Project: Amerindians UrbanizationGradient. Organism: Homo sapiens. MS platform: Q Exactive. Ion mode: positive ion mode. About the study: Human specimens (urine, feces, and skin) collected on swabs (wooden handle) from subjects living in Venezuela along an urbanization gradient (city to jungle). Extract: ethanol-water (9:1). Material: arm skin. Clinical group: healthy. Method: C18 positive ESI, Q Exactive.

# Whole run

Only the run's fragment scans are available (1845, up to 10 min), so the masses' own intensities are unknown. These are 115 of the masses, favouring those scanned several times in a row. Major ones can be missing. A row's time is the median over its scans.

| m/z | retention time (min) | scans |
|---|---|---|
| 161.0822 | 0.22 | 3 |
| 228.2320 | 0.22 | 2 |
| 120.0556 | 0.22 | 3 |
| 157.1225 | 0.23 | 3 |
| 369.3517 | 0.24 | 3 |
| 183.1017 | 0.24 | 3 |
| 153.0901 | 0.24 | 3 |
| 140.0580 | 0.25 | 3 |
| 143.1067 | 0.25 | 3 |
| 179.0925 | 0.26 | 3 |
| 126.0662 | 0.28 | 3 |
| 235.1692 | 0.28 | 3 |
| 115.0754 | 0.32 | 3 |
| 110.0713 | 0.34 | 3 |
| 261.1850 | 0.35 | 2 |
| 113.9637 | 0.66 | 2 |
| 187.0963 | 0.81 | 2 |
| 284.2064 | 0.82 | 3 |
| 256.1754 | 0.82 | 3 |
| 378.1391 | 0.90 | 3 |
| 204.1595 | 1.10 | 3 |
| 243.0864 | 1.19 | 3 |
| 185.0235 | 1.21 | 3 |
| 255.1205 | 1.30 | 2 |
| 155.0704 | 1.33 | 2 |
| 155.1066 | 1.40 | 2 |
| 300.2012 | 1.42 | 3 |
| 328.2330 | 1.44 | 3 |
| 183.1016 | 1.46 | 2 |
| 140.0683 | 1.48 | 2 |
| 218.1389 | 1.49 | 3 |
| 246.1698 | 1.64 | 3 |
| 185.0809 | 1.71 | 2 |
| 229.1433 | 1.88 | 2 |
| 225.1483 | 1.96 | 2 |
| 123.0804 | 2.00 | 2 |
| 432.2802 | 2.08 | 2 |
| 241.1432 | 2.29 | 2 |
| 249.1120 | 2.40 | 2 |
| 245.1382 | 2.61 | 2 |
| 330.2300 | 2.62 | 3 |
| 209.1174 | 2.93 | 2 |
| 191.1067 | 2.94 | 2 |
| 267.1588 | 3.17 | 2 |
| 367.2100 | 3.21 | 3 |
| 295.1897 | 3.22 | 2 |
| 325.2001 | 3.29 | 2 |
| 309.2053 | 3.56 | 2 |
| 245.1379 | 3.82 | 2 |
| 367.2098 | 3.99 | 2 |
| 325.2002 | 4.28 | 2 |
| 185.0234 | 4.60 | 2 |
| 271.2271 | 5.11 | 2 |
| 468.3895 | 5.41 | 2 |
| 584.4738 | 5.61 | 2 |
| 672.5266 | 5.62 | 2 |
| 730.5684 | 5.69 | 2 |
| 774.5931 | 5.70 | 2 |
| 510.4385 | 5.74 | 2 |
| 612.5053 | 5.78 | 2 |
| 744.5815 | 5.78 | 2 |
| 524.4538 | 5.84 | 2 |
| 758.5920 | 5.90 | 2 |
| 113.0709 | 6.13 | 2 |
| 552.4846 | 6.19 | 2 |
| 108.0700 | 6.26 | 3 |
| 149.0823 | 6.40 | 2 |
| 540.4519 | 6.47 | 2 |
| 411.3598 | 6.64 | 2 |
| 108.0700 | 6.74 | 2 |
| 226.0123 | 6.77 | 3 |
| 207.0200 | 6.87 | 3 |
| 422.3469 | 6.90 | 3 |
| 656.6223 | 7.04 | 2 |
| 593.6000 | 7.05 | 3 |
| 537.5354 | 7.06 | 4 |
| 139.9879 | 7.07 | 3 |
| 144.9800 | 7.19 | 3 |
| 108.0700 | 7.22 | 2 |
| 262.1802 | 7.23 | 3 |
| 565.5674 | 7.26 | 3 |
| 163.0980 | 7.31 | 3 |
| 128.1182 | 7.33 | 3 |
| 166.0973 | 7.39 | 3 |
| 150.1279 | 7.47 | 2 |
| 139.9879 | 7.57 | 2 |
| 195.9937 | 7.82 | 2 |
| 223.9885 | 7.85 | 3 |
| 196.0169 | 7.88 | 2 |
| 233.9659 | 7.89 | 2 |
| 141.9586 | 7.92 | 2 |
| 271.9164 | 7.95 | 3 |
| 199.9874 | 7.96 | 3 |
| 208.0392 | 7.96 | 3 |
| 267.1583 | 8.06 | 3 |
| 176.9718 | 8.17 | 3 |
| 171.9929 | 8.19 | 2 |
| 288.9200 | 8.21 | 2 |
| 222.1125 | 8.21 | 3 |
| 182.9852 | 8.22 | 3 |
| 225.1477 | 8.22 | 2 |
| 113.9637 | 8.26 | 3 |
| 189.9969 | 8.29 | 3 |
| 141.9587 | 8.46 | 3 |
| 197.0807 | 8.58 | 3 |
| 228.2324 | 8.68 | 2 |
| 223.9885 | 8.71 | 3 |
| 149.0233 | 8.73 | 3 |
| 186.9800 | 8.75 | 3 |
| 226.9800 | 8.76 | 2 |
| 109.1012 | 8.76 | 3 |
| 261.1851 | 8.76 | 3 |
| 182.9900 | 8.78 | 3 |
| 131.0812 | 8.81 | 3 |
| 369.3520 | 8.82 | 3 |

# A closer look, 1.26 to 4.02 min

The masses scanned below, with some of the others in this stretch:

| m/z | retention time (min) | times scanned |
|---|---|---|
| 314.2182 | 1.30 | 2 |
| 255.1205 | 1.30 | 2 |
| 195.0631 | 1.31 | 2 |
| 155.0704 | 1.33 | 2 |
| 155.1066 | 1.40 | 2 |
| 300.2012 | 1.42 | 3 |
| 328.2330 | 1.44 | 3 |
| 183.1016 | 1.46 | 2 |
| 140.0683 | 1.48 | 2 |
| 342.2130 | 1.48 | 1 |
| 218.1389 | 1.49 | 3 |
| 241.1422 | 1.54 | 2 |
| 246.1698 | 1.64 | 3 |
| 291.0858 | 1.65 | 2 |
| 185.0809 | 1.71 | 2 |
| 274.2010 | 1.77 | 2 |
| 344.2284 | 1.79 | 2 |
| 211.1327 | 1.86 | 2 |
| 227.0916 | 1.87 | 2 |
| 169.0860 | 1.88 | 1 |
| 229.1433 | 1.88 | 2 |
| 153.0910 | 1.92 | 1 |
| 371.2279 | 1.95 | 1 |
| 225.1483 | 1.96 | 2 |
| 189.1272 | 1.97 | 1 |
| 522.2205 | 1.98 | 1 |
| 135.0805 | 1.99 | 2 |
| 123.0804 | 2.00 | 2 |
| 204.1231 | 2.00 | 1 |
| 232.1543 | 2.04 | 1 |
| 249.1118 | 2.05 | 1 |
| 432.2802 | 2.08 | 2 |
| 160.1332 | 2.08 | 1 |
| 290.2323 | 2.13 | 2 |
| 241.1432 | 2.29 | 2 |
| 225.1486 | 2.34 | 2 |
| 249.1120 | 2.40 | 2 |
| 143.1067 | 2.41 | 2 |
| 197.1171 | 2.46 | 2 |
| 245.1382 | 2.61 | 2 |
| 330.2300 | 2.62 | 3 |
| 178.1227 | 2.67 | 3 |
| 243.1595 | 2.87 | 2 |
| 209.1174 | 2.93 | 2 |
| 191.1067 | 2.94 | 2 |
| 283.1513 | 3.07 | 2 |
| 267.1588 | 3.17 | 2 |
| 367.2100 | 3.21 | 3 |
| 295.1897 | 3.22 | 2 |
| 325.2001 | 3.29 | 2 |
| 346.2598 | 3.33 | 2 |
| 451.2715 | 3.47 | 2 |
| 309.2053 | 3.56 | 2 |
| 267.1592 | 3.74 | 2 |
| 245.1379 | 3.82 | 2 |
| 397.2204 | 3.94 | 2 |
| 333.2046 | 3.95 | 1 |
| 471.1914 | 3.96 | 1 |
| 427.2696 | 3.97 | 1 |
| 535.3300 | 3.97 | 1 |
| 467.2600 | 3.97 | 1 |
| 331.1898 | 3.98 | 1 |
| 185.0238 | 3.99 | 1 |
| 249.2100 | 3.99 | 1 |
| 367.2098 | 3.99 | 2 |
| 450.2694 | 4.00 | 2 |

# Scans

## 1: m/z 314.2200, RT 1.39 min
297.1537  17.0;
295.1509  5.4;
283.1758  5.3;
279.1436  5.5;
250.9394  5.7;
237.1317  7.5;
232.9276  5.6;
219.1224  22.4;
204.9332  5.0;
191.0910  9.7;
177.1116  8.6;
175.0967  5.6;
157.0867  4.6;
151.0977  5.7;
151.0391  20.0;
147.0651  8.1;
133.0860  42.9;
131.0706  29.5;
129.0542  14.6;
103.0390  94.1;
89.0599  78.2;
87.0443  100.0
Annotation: Small ions: 103.0390 C4H7O3+, 89.0599 C4H9O2+, 87.0443 C4H7O2+. Possible markers: 89.0599 (polyethylene glycol unit).

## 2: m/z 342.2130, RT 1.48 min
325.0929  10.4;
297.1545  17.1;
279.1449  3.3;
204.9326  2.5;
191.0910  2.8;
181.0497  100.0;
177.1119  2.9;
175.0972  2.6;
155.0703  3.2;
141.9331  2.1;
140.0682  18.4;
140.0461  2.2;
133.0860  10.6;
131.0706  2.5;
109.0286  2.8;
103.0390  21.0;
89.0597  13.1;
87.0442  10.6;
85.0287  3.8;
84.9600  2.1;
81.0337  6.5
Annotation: Tentative composition C14H32NO8+.
Assigned peaks: m/z 81.0337 C5H5O+; m/z 87.0442 C4H7O2+; m/z 89.0597 C4H9O2+; m/z 103.0390 C4H7O3+; m/z 133.0860 C6H13O3+; m/z 181.0497 C9H9O4+; m/z 297.1545 C12H25O8+

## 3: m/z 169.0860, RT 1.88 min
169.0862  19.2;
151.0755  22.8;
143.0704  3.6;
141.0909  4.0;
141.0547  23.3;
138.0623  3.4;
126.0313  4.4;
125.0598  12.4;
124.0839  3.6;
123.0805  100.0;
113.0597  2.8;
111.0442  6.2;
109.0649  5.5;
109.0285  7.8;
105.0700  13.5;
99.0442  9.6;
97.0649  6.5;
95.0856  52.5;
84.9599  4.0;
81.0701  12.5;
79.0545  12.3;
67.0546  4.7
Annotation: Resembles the [M+H]+ spectrum of Terrein (CCCC1CC(=O)C(=O)C1=O, m/z 155.0703); the precursor differs by +CH2. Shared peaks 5, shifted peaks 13. Ion C9H13O3+, neutral C9H12O3. The scaffold is a hypothesis.
Assigned peaks: m/z 67.0546 C5H7+; m/z 79.0545 C6H7+; m/z 81.0701 C6H9+; m/z 95.0856 C7H11+; m/z 97.0649 C6H9O+; m/z 99.0442 C5H7O2+; m/z 105.0700 C8H9+; m/z 109.0285 C6H5O2+; m/z 109.0649 C7H9O+; m/z 111.0442 C6H7O2+; m/z 123.0805 C8H11O+; m/z 125.0598 C7H9O2+; m/z 141.0909 C8H13O2+; m/z 151.0755 C9H11O2+; m/z 169.0862 C9H13O3+ (precursor)

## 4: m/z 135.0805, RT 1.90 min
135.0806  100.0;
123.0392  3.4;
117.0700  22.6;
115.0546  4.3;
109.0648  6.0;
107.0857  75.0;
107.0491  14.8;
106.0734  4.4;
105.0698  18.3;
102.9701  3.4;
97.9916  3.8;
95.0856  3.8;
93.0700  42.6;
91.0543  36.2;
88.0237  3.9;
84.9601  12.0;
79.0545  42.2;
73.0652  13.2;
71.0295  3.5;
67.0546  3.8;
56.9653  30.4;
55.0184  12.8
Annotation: The ion is C9H11O+.
Assigned peaks: m/z 55.0184 C3H3O+; m/z 67.0546 C5H7+; m/z 79.0545 C6H7+; m/z 91.0543 C7H7+; m/z 93.0700 C7H9+; m/z 105.0698 C8H9+; m/z 107.0491 C7H7O+; m/z 107.0857 C8H11+; m/z 109.0648 C7H9O+; m/z 117.0700 C9H9+; m/z 135.0806 C9H11O+ (precursor)

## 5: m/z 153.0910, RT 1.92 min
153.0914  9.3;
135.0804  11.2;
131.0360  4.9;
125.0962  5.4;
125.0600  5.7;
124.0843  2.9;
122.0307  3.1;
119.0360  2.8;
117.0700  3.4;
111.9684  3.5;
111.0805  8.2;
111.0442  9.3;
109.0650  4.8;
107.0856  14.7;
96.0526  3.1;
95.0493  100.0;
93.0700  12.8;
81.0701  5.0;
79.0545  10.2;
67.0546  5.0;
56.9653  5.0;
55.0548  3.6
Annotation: The ion is C9H13O2+.
Assigned peaks: m/z 67.0546 C5H7+; m/z 79.0545 C6H7+; m/z 81.0701 C6H9+; m/z 93.0700 C7H9+; m/z 95.0493 C6H7O+; m/z 107.0856 C8H11+; m/z 109.0650 C7H9O+; m/z 111.0442 C6H7O2+; m/z 111.0805 C7H11O+; m/z 125.0600 C7H9O2+; m/z 125.0962 C8H13O+; m/z 135.0804 C9H11O+; m/z 153.0914 C9H13O2+ (precursor)

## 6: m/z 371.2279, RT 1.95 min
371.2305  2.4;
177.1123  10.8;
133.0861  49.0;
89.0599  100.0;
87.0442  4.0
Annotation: Best structure, with high confidence: Octaethylene glycol, OCCOCCOCCOCCOCCOCCOCCOCCO (C16H34O9, [M+H]+).
Assigned peaks: m/z 89.0599 C4H9O2+ (*CCOCCO); m/z 133.0861 C6H13O3+ (*CCOCCOCCO); m/z 177.1123 C8H17O4+ (*CCOCCOCCOCCO); m/z 371.2305 C16H35O9+ (precursor)
Structure candidates for C16H34O9 [M+H]+, most likely first: Octaethylene glycol, OCCOCCOCCOCCOCCOCCOCCOCCO: 0.92; other: 0.08

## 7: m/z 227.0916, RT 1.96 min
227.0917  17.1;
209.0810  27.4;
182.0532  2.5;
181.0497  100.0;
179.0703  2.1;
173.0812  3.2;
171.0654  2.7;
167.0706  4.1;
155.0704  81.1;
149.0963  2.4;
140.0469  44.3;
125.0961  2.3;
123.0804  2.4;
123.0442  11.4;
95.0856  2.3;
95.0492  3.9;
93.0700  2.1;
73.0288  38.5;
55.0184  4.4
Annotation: Likely formula C11H14O5 ([M+H]+, ion C11H15O5+).
Assigned peaks: m/z 55.0184 C3H3O+; m/z 73.0288 C3H5O2+; m/z 123.0442 C7H7O2+; m/z 140.0469 C7H8O3+•; m/z 155.0704 C8H11O3+; m/z 167.0706 C9H11O3+; m/z 181.0497 C9H9O4+; m/z 209.0810 C11H13O4+; m/z 227.0917 C11H15O5+ (precursor)
Structure candidates for C11H14O5 [M+H]+, most likely first: COc1cc(C(=O)CCO)cc(OC)c1O: 0.44; COc1cc(C(=O)CCO)cc(CO)c1O: 0.03; other: 0.53

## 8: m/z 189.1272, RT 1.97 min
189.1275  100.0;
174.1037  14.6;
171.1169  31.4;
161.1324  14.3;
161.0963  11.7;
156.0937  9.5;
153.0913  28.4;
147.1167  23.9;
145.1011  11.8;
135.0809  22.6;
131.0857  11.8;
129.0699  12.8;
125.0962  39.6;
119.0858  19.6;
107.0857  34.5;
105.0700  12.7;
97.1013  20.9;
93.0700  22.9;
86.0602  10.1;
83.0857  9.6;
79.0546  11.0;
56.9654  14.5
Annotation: The ion is C13H17O+.
Assigned peaks: m/z 79.0546 C6H7+; m/z 83.0857 C6H11+; m/z 93.0700 C7H9+; m/z 97.1013 C7H13+; m/z 105.0700 C8H9+; m/z 107.0857 C8H11+; m/z 119.0858 C9H11+; m/z 125.0962 C8H13O+; m/z 129.0699 C10H9+; m/z 131.0857 C10H11+; m/z 135.0809 C9H11O+; m/z 145.1011 C11H13+; m/z 147.1167 C11H15+; m/z 156.0937 C12H12+•; m/z 161.0963 C11H13O+; m/z 161.1324 C12H17+; m/z 171.1169 C13H15+; m/z 174.1037 C12H14O+•; m/z 189.1275 C13H17O+ (precursor)

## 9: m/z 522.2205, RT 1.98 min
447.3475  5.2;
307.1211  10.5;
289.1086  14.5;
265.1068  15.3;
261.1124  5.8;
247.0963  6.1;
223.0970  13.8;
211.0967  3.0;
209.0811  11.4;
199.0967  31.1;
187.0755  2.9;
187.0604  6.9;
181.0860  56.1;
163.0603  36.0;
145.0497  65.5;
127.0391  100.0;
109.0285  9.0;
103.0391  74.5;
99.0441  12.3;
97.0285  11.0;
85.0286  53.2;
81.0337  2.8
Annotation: Likely formula C22H32O13 ([M+NH4]+, ion C22H36NO13+).
Assigned peaks: m/z 85.0286 C4H5O2+; m/z 97.0285 C5H5O2+; m/z 99.0441 C5H7O2+; m/z 103.0391 C4H7O3+; m/z 109.0285 C6H5O2+; m/z 127.0391 C6H7O3+; m/z 145.0497 C6H9O4+; m/z 163.0603 C6H11O5+; m/z 181.0860 C10H13O3+; m/z 187.0604 C8H11O5+; m/z 199.0967 C10H15O4+; m/z 209.0811 C11H13O4+; m/z 223.0970 C12H15O4+; m/z 247.0963 C14H15O4+; m/z 261.1124 C15H17O4+; m/z 265.1068 C14H17O5+

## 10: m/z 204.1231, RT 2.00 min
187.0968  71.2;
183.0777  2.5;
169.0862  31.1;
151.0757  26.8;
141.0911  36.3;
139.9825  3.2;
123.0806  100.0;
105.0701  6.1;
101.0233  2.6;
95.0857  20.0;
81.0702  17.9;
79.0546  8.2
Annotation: The ion is C9H18NO4+.
Assigned peaks: m/z 79.0546 C6H7+; m/z 81.0702 C6H9+; m/z 95.0857 C7H11+; m/z 105.0701 C8H9+; m/z 123.0806 C8H11O+; m/z 141.0911 C8H13O2+; m/z 151.0757 C9H11O2+; m/z 169.0862 C9H13O3+; m/z 187.0968 C9H15O4+

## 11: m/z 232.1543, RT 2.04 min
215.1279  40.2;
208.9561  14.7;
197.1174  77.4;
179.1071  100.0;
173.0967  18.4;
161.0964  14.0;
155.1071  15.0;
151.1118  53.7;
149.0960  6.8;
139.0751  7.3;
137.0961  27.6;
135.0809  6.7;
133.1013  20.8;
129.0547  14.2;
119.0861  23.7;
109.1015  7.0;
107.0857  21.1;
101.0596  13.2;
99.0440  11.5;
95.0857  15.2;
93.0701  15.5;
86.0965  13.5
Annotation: The ion is C11H22NO4+.
Assigned peaks: m/z 93.0701 C7H9+; m/z 95.0857 C7H11+; m/z 99.0440 C5H7O2+; m/z 101.0596 C5H9O2+; m/z 107.0857 C8H11+; m/z 109.1015 C8H13+; m/z 119.0861 C9H11+; m/z 129.0547 C6H9O3+; m/z 133.1013 C10H13+; m/z 135.0809 C9H11O+; m/z 137.0961 C9H13O+; m/z 139.0751 C8H11O2+; m/z 149.0960 C10H13O+; m/z 151.1118 C10H15O+; m/z 155.1071 C9H15O2+; m/z 161.0964 C11H13O+; m/z 179.1071 C11H15O2+; m/z 197.1174 C11H17O3+; m/z 215.1279 C11H19O4+

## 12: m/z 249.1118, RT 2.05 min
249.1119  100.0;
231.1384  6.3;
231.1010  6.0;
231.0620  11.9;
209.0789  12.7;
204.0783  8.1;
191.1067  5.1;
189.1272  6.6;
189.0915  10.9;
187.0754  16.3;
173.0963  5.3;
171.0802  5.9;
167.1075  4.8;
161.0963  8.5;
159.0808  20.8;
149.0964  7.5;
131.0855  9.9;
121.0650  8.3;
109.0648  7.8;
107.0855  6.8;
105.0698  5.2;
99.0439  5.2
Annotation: The ion is C14H17O4+.
Assigned peaks: m/z 99.0439 C5H7O2+; m/z 105.0698 C8H9+; m/z 107.0855 C8H11+; m/z 109.0648 C7H9O+; m/z 121.0650 C8H9O+; m/z 131.0855 C10H11+; m/z 149.0964 C10H13O+; m/z 159.0808 C11H11O+; m/z 161.0963 C11H13O+; m/z 167.1075 C10H15O2+; m/z 171.0802 C12H11O+; m/z 173.0963 C12H13O+; m/z 187.0754 C12H11O2+; m/z 189.0915 C12H13O2+; m/z 191.1067 C12H15O2+; m/z 204.0783 C12H12O3+•; m/z 231.1010 C14H15O3+; m/z 249.1119 C14H17O4+ (precursor)

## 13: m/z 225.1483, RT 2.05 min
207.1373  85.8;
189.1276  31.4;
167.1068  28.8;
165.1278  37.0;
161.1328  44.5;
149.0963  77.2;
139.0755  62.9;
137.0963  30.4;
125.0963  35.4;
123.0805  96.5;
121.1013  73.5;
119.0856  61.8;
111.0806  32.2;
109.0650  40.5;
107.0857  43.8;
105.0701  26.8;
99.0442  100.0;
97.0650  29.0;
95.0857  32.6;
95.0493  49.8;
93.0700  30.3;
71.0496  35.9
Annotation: The ion is C13H21O3+.
Assigned peaks: m/z 71.0496 C4H7O+; m/z 93.0700 C7H9+; m/z 95.0493 C6H7O+; m/z 95.0857 C7H11+; m/z 97.0650 C6H9O+; m/z 99.0442 C5H7O2+; m/z 105.0701 C8H9+; m/z 107.0857 C8H11+; m/z 109.0650 C7H9O+; m/z 111.0806 C7H11O+; m/z 119.0856 C9H11+; m/z 121.1013 C9H13+; m/z 123.0805 C8H11O+; m/z 125.0963 C8H13O+; m/z 137.0963 C9H13O+; m/z 139.0755 C8H11O2+; m/z 149.0963 C10H13O+; m/z 161.1328 C12H17+; m/z 165.1278 C11H17O+; m/z 167.1068 C10H15O2+; m/z 189.1276 C13H17O+; m/z 207.1373 C13H19O2+

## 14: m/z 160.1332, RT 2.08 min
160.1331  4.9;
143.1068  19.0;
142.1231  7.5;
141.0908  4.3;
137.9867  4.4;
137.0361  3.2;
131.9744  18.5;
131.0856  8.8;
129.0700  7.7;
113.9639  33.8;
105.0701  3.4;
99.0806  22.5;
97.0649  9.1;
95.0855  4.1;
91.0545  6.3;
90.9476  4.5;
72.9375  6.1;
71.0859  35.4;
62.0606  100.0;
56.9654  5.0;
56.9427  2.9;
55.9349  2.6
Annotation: The ion is C8H18NO2+.
Assigned peaks: m/z 62.0606 C2H8NO+; m/z 71.0859 C5H11+; m/z 95.0855 C7H11+; m/z 97.0649 C6H9O+; m/z 99.0806 C6H11O+; m/z 142.1231 C8H16NO+; m/z 143.1068 C8H15O2+; m/z 160.1331 C8H18NO2+ (precursor)

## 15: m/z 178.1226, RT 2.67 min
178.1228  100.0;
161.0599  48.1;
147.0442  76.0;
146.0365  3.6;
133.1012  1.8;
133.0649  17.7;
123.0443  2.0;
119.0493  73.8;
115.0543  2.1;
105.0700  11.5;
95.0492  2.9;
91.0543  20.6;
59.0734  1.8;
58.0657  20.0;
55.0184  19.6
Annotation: The ion is C11H16NO+.
Assigned peaks: m/z 55.0184 C3H3O+; m/z 58.0657 C3H8N+; m/z 91.0543 C7H7+; m/z 105.0700 C8H9+; m/z 119.0493 C8H7O+; m/z 133.0649 C9H9O+; m/z 178.1228 C11H16NO+ (precursor)
Structure candidates for C11H16NO [M]+, most likely first: (2-formylphenyl)methyl-trimethylazanium, C[N+](C)(C)Cc1ccccc1C=O: 0.16; trimethyl(phenacyl)azanium, C[N+](C)(C)CC(=O)c1ccccc1: 0.09; (3-formylphenyl)methyl-trimethylazanium, C[N+](C)(C)Cc1cccc(C=O)c1: 0.06; other: 0.69

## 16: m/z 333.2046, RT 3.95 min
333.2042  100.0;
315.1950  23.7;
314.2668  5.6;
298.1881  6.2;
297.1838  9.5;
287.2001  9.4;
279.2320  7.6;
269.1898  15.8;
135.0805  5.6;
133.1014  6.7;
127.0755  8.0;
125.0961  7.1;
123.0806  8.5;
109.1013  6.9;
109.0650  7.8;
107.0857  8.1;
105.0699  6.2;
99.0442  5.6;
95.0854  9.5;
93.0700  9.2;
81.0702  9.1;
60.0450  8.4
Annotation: Tentative composition C20H29O4+.
Assigned peaks: m/z 81.0702 C6H9+; m/z 93.0700 C7H9+; m/z 95.0854 C7H11+; m/z 99.0442 C5H7O2+; m/z 105.0699 C8H9+; m/z 107.0857 C8H11+; m/z 109.0650 C7H9O+; m/z 109.1013 C8H13+; m/z 123.0806 C8H11O+; m/z 125.0961 C8H13O+; m/z 127.0755 C7H11O2+; m/z 133.1014 C10H13+; m/z 135.0805 C9H11O+; m/z 269.1898 C19H25O+; m/z 287.2001 C19H27O2+; m/z 297.1838 C20H25O2+; m/z 315.1950 C20H27O3+; m/z 333.2042 C20H29O4+ (precursor)

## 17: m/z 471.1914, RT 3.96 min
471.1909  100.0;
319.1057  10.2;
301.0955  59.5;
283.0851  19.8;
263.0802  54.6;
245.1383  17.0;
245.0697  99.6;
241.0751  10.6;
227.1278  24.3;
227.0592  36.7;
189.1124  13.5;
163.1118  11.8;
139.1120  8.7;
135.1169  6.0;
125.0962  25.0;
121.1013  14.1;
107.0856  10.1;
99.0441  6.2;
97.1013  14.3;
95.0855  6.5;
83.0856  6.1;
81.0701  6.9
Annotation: Ranked ion formulas (unconfirmed): C28H27N2O5+, score 0.25. Small ions: 139.1120 C9H15O+, 135.1169 C10H15+, 121.1013 C9H13+, 107.0856 C8H11+, 97.1013 C7H13+, 95.0855 C7H11+, 83.0856 C6H11+, 81.0701 C6H9+.

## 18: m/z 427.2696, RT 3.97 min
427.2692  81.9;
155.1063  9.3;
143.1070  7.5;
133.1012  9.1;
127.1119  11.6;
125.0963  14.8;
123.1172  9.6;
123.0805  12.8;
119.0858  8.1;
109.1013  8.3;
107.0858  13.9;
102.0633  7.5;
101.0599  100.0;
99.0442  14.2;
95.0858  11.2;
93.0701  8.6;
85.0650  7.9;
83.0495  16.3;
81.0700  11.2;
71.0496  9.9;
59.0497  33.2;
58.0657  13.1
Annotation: Small ions: 143.1070 C8H15O2+, 133.1012 C10H13+, 125.0963 C8H13O+, 123.1172 C9H15+, 119.0858 C9H11+, 109.1013 C8H13+, 107.0858 C8H11+, 101.0599 C5H9O2+, 99.0442 C5H7O2+, 95.0858 C7H11+, 93.0701 C7H9+, 85.0650 C5H9O+, 83.0495 C5H7O+, 81.0700 C6H9+, 71.0496 C4H7O+, 59.0497 C3H7O+, 58.0657 C3H8N+.

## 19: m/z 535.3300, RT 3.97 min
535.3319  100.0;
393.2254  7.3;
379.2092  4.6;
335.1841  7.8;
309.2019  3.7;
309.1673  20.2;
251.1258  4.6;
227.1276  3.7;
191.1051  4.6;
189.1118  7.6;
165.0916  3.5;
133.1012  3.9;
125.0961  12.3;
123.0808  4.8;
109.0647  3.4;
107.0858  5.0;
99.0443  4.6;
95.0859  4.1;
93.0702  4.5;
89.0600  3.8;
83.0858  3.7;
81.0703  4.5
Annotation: Small ions: 133.1012 C10H13+, 123.0808 C8H11O+, 107.0858 C8H11+, 99.0443 C5H7O2+, 95.0859 C7H11+, 93.0702 C7H9+, 89.0600 C4H9O2+, 83.0858 C6H11+, 81.0703 C6H9+. Possible markers: 89.0600 (polyethylene glycol unit).

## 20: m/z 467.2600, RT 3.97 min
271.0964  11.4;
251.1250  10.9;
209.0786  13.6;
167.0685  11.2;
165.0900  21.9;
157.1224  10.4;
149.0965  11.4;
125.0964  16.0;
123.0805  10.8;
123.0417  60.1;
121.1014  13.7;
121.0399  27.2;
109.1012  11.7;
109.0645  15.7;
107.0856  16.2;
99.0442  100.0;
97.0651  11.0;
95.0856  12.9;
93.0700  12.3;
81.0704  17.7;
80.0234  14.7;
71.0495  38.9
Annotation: Small ions: 149.0965 C10H13O+, 125.0964 C8H13O+, 121.1014 C9H13+, 109.1012 C8H13+, 107.0856 C8H11+, 97.0651 C6H9O+, 95.0856 C7H11+, 93.0700 C7H9+, 81.0704 C6H9+, 71.0495 C4H7O+.

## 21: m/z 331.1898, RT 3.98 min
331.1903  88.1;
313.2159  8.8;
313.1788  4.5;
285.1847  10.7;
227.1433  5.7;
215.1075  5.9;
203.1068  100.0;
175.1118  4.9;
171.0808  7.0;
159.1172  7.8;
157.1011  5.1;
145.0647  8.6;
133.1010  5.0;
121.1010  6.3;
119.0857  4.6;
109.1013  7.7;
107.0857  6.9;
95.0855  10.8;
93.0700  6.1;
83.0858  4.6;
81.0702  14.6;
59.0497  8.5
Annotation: Tentatively 15-Hydroxy-7-oxodehydroabietic acid, CC(C)(O)c1ccc2c(c1)C(=O)CC1C(C)(C(=O)O)CCCC21C (C20H26O4, [M+H]+).
Assigned peaks: m/z 59.0497 C3H7O+; m/z 81.0702 C6H9+; m/z 83.0858 C6H11+; m/z 93.0700 C7H9+; m/z 95.0855 C7H11+; m/z 107.0857 C8H11+; m/z 109.1013 C8H13+; m/z 119.0857 C9H11+; m/z 121.1010 C9H13+; m/z 133.1010 C10H13+; m/z 145.0647 C10H9O+; m/z 157.1011 C12H13+; m/z 159.1172 C12H15+; m/z 171.0808 C12H11O+; m/z 175.1118 C12H15O+; m/z 203.1068 C13H15O2+; m/z 215.1075 C14H15O2+; m/z 227.1433 C16H19O+; m/z 285.1847 C19H25O2+; m/z 313.1788 C20H25O3+; m/z 331.1903 C20H27O4+ (precursor)
Structure candidates for C20H26O4 [M+H]+, most likely first: 15-Hydroxy-7-oxodehydroabietic acid, CC(C)(O)c1ccc2c(c1)C(=O)CC1C(C)(C(=O)O)CCCC21C: 0.57; other: 0.43

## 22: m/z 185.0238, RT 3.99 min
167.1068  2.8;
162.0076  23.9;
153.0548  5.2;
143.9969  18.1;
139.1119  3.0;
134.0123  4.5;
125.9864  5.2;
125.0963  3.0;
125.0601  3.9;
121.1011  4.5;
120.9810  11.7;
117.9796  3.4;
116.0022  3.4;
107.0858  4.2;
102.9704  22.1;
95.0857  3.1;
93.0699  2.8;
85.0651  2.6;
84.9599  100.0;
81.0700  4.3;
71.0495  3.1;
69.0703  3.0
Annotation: Likely calcium adduct ion: CaC5H9N2O3+.

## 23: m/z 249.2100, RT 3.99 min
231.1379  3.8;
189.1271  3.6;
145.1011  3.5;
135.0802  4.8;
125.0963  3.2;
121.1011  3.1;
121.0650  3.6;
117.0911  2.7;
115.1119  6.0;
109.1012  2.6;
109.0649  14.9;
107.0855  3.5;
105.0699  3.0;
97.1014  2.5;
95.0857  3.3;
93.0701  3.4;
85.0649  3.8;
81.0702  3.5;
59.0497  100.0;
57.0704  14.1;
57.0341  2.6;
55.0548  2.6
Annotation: Small ions: 57.0704 C4H9+.

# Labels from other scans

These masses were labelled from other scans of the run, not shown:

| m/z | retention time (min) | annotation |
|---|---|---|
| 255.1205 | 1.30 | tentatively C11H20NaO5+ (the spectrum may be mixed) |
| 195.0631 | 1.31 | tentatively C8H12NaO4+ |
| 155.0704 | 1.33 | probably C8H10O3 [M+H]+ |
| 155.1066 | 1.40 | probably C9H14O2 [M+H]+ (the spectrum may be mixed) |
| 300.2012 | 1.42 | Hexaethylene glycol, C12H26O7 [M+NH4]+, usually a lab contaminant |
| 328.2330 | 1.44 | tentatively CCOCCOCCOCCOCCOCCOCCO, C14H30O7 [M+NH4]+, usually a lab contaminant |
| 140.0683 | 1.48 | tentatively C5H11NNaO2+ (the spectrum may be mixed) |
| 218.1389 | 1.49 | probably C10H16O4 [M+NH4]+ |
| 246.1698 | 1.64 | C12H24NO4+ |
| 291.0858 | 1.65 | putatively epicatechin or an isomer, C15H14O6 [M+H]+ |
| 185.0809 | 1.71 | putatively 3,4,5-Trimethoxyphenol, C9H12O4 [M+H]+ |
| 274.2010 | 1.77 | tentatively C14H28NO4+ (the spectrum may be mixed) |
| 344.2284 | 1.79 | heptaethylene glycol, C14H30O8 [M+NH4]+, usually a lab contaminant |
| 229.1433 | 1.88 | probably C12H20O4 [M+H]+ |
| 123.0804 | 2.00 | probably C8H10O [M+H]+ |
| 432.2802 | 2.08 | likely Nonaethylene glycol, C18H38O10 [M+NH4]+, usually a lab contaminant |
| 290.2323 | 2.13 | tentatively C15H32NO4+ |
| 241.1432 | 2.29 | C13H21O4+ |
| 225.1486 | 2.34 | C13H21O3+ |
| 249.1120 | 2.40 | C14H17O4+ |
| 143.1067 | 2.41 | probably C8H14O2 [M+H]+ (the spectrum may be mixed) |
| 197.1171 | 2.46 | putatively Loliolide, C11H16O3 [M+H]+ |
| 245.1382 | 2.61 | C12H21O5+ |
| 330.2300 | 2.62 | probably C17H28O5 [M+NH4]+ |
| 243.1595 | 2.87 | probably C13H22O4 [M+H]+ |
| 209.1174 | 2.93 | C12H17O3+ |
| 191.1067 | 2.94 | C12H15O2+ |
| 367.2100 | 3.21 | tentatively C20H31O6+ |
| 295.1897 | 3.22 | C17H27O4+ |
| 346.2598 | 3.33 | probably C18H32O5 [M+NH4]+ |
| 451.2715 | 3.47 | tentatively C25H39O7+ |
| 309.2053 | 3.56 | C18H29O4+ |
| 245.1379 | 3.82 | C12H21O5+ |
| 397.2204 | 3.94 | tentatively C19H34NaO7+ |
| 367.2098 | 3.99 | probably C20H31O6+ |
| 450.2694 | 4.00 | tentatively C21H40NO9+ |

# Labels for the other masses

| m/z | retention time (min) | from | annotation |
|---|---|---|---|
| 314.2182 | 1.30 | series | likely a PEG-type polymer or detergent, in a series 44.026 Da apart in neutral mass |
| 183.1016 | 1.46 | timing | probably [M+H-H2O]+ of the molecule that gives 218.1389 (C10H16O4) |
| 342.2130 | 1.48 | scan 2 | tentatively C14H32NO8+ |
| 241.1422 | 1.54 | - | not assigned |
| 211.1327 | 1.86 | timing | probably [M+H-H2O]+ of the molecule that gives 229.1433 (C12H20O4) |
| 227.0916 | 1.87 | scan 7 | probably C11H14O5 [M+H]+ |
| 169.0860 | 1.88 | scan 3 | probably C9H12O3 [M+H]+ |
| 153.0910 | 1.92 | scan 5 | C9H13O2+ |
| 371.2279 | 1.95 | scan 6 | Octaethylene glycol, C16H34O9 [M+H]+, usually a lab contaminant |
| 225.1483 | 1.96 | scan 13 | C13H21O3+ |
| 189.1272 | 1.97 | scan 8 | C13H17O+ |
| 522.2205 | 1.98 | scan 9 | probably C22H32O13 [M+NH4]+ |
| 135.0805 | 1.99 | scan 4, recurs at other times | C9H11O+ (perhaps background, or a peak's tail) |
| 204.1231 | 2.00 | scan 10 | C9H18NO4+ |
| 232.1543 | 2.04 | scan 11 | C11H22NO4+ |
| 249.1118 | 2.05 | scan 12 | C14H17O4+ |
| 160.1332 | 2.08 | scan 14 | C8H18NO2+ |
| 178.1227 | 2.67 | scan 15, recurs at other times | C11H16NO+ (perhaps background, or a peak's tail) |
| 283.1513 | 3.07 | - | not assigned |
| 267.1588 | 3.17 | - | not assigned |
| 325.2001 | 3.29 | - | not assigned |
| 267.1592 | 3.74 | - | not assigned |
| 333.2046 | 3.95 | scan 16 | tentatively C20H29O4+ |
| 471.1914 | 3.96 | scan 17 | not assigned |
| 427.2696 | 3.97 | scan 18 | not assigned |
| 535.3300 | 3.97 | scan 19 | not assigned |
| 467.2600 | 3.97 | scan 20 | not assigned |
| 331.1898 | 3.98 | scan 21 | tentatively 15-Hydroxy-7-oxodehydroabietic acid, C20H26O4 [M+H]+ |
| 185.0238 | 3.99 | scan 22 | probably a calcium adduct ion |
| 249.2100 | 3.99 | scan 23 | not assigned |

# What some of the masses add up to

- At 1.49 min, 2 masses probably come from one molecule, C10H16O4: 218.1389 [M+NH4]+ and 183.1016 [M+H-H2O]+.
- At 1.88 min, 2 masses probably come from one molecule, C12H20O4: 229.1433 [M+H]+ and 211.1327 [M+H-H2O]+.